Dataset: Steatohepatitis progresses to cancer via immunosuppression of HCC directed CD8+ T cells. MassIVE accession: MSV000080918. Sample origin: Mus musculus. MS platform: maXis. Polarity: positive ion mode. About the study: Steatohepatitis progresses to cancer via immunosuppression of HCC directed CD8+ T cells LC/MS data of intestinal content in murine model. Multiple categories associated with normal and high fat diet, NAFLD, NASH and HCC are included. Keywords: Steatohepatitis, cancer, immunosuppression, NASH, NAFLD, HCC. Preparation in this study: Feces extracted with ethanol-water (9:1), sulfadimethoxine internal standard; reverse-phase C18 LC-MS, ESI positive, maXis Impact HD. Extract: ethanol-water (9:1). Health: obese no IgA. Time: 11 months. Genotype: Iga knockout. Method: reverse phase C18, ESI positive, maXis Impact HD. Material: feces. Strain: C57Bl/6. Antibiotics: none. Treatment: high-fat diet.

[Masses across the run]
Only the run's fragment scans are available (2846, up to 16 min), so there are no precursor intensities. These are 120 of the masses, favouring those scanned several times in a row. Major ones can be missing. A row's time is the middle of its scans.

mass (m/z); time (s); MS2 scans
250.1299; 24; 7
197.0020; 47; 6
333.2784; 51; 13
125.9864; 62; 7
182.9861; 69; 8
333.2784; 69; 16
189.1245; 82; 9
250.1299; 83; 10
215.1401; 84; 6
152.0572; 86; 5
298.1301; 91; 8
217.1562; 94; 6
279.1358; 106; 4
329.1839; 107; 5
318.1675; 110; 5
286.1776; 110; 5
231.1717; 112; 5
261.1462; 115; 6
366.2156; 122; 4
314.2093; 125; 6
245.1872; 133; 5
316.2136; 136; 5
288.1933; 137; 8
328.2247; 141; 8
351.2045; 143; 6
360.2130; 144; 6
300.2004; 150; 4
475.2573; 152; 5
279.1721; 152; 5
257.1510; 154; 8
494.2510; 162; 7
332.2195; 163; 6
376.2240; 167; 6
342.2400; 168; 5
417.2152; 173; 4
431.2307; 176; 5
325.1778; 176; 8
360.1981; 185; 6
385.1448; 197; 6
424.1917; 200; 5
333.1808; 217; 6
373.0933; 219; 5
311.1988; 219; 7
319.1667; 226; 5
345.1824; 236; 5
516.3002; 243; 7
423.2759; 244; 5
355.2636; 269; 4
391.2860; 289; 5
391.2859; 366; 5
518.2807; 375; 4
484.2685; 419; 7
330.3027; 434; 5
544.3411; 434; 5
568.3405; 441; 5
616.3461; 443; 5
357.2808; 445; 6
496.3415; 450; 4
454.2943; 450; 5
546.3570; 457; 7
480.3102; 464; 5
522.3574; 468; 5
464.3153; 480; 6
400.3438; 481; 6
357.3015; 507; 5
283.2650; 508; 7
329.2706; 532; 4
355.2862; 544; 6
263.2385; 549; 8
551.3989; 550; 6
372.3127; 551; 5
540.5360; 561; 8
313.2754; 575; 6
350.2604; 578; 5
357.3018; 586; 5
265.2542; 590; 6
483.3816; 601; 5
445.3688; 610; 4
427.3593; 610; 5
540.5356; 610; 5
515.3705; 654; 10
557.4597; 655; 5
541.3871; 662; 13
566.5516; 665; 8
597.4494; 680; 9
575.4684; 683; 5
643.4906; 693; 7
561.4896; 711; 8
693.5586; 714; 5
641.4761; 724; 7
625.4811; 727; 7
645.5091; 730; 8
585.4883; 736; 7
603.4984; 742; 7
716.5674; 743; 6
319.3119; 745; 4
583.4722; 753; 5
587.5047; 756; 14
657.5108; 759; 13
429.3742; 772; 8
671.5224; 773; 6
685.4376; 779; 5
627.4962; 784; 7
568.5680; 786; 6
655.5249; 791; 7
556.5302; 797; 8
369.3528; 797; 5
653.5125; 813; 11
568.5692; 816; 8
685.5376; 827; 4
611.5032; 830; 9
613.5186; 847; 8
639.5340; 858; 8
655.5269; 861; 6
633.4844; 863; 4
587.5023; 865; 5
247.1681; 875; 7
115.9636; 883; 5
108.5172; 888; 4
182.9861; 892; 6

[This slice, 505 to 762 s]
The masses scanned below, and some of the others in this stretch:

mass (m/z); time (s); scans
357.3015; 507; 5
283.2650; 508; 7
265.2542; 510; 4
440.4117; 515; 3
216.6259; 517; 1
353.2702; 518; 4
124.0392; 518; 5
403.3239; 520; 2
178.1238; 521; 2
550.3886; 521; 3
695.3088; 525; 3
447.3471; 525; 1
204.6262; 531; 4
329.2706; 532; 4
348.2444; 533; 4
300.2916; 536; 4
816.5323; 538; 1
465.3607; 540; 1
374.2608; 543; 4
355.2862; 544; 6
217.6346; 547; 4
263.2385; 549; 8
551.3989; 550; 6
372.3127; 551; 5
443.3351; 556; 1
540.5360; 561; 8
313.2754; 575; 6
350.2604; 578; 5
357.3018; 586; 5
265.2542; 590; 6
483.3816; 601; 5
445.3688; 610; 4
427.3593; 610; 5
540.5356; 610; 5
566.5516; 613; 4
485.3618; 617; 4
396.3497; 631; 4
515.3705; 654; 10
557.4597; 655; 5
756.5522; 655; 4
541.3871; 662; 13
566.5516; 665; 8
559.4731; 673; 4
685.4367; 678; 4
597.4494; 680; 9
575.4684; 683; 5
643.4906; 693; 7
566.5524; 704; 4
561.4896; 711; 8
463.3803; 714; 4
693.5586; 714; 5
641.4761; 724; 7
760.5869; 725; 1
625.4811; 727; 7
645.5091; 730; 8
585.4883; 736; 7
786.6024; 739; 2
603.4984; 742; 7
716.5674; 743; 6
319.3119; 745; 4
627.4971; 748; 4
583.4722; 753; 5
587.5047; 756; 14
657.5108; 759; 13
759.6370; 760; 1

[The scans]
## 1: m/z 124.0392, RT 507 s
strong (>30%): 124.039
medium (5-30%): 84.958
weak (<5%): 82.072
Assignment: Ion formula C6H6NO2+; adduct and structure open. A better scan would help confirm this.

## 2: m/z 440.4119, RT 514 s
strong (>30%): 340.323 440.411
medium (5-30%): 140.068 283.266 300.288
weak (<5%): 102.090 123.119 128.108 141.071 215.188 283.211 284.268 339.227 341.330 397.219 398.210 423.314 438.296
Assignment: Best ion formula, uncertain: C27H54NO3+. A better scan would help confirm this.

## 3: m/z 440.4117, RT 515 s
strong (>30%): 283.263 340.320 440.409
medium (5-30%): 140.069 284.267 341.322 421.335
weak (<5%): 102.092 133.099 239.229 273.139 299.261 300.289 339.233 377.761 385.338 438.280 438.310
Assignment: Best ion formula, uncertain: C27H54NO3+.

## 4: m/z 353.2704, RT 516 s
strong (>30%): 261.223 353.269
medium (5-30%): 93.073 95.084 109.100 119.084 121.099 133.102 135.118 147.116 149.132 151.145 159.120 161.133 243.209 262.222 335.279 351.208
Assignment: Ion C21H37O4+, likely [M+H]+ of C21H36O4; structure open.

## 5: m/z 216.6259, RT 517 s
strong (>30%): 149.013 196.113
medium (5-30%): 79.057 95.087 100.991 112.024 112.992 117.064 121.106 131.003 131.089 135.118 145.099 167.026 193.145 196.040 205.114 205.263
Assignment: No annotation.

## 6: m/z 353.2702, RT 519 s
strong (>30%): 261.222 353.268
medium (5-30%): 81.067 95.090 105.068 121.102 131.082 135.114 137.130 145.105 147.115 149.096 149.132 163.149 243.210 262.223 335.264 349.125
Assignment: Ion C21H37O4+, likely [M+H]+ of C21H36O4; structure open.

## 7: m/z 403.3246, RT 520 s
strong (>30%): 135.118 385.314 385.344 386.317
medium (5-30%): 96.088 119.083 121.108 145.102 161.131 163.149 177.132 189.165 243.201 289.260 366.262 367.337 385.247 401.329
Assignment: Mass differences fit H2O to 385.314. Best ion formula, uncertain: C26H43O3+.

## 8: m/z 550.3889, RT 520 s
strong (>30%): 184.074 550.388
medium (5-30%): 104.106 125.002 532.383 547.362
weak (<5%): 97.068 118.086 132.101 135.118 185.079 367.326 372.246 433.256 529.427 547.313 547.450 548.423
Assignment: Ion C28H57NO7P+, likely [M+H]+ of C28H56NO7P; structure open. Likely class: Glycerophospholipids.

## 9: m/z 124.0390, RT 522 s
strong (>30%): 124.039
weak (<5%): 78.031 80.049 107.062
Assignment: Mass differences fit CO2 to 80.049. Ion C6H6NO2+, likely [M+H]+ of C6H5NO2; structure open.

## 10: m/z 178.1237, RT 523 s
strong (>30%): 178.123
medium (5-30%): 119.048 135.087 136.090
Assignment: Ion formula C11H16NO+; adduct and structure open. A better scan would help confirm this.

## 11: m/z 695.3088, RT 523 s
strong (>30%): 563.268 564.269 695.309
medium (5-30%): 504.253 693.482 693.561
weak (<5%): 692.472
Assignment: Mass differences fit C5H8O4 to 563.268. Ion C39H43N4O8+, likely [M+H]+ of C39H42N4O8; structure open.
Candidates for C39H42N4O8 [M+H]+, with the chance of each:
  C=Cc1c(C)c2cc3[nH]c(cc4nc(cc5nc(cc1[nH]2)C(C)=C5CCC(=O)OC1OC(CO)C(O)C1O)C(CCC(=O)O)=C4C)c(C)c3C=C 41%
  C=CC1=C(C)C2=CC3=NC(=CC4=NC(=CC5=NC(=CC1=N2)C(C)=C5CC)C(C)=C4CCC(=O)O)C(CCC(=O)OC1OCC(O)C(O)C1O)=C3C (in silico) 3%
  something else 56%

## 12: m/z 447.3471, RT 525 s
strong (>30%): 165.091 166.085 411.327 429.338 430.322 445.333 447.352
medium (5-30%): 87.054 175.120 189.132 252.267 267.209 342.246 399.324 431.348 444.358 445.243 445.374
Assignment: Mass differences fit NH3 to 430.322, H2O to 429.338, 2 H2O to 411.327.

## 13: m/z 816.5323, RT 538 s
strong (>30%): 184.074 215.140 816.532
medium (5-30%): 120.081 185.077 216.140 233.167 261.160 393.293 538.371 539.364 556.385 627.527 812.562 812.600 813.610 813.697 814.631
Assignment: Small ions: 120.081 C8H10N+. Often a marker: 120.081 (phenylalanine immonium); isomers are possible.

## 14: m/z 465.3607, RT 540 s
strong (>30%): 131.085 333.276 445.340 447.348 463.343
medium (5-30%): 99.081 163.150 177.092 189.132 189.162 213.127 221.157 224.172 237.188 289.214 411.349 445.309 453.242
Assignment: Mass differences fit H2O to 447.348. Best ion formula, uncertain: C28H49O5+.

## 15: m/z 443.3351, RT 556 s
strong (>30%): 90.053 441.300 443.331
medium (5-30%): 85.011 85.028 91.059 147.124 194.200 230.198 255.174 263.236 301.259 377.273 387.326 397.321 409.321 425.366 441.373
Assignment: Small ions: 147.124 C5H15N4O+, 85.028 C4H5O2+.

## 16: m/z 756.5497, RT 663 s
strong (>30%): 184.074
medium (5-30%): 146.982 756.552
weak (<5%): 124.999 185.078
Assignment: Formula candidates: C40H80NNaO8P+, score 0.23. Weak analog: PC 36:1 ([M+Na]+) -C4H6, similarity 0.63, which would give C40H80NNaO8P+.

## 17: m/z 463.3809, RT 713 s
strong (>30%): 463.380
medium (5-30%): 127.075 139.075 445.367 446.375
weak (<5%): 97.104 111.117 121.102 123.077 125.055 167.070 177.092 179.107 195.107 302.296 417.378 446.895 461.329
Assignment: Best ion formula, uncertain: C29H51O4+.

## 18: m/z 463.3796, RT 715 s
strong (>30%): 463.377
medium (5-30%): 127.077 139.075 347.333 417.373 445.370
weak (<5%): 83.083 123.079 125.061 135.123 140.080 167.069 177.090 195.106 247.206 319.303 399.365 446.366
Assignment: Ion formula C29H51O4+; adduct and structure open.

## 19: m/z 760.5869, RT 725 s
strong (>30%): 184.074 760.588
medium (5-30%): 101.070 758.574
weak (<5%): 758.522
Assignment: Fragments are those of a phosphatidylcholine. Mass fits PC 34:1, C42H82NO8P, as [M+H]+. Only the total of carbons and double bonds is known.

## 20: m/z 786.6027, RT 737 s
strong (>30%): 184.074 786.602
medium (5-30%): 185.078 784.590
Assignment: [M+H]+ of PC 36:2, C44H84NO8P (rule-based lipid annotation). Sum composition; the individual chains are not resolved.

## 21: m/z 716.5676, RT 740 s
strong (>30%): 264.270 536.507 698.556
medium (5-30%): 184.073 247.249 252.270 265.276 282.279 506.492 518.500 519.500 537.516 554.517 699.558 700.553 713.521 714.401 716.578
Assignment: Ion C40H78NO9+, likely [M+H]+ of C40H77NO9; structure open. Likely class: Sphingolipids.

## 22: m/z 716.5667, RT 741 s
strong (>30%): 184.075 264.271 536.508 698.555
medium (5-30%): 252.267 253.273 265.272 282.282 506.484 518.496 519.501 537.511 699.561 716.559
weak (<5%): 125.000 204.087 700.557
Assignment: Tentative: HexCer 34:1;O3 (C40H77NO9, [M+H]+). (hexosylceramide)

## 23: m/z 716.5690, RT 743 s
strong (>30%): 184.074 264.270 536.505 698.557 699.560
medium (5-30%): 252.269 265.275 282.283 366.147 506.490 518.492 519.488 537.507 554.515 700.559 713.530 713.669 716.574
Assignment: Level 4: C40H77NO9 | [M+H]+.

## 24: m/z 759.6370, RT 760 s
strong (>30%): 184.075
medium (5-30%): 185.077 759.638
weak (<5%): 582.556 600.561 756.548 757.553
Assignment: Lipid: SM 38:1;O2 (C43H87N2O6P, [M+H]+).

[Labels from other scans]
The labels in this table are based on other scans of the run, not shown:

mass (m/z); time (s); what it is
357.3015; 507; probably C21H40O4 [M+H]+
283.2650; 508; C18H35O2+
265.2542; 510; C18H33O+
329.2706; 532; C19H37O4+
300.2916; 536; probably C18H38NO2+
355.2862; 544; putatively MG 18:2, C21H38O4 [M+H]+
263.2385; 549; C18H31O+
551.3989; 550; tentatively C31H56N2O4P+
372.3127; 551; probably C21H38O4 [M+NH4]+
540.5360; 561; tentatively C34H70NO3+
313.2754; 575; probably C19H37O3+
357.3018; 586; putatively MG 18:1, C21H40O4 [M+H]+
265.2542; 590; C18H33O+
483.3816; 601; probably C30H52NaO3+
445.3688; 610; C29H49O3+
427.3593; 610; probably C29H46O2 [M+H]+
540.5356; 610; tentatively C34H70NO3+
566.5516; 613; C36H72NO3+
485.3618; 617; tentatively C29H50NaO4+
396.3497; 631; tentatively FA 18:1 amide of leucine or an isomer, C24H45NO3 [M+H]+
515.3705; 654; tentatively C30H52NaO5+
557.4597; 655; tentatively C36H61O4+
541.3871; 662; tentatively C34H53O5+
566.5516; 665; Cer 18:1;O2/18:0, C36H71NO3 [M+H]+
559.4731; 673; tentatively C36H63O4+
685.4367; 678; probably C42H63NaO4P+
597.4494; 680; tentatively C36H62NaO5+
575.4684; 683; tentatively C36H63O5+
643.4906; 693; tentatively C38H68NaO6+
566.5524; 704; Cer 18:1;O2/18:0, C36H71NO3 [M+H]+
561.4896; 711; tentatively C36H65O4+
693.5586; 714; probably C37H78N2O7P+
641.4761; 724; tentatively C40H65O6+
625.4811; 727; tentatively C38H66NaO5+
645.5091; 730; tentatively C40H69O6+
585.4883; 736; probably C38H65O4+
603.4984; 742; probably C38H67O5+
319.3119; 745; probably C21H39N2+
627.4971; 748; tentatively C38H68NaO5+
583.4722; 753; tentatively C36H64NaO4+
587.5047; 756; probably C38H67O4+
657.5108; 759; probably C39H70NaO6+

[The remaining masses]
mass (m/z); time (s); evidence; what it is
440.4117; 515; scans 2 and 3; tentatively C27H54NO3+
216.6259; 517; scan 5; not assigned
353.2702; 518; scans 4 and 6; probably C21H36O4 [M+H]+
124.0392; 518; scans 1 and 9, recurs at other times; probably C6H5NO2 [M+H]+ (perhaps background, or a peak's tail)
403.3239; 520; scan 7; tentatively C26H43O3+
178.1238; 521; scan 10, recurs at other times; probably C11H16NO+ (perhaps background, or a peak's tail)
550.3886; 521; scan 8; probably C28H56NO7P [M+H]+
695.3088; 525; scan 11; probably C39H42N4O8 [M+H]+
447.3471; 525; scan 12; not assigned
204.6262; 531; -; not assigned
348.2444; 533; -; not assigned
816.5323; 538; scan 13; not assigned
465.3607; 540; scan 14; tentatively C28H49O5+
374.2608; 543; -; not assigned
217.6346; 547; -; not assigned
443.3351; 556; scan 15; not assigned
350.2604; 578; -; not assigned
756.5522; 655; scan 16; not assigned
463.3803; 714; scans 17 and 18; tentatively C29H51O4+
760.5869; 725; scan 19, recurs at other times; PC 34:1, C42H82NO8P [M+H]+ (perhaps background, or a peak's tail)
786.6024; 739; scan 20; PC 36:2, C44H84NO8P [M+H]+
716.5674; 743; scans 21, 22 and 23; tentatively HexCer 34:1;O3 or an isomer, C40H77NO9 [M+H]+
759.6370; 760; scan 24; SM 38:1;O2, C43H87N2O6P [M+H]+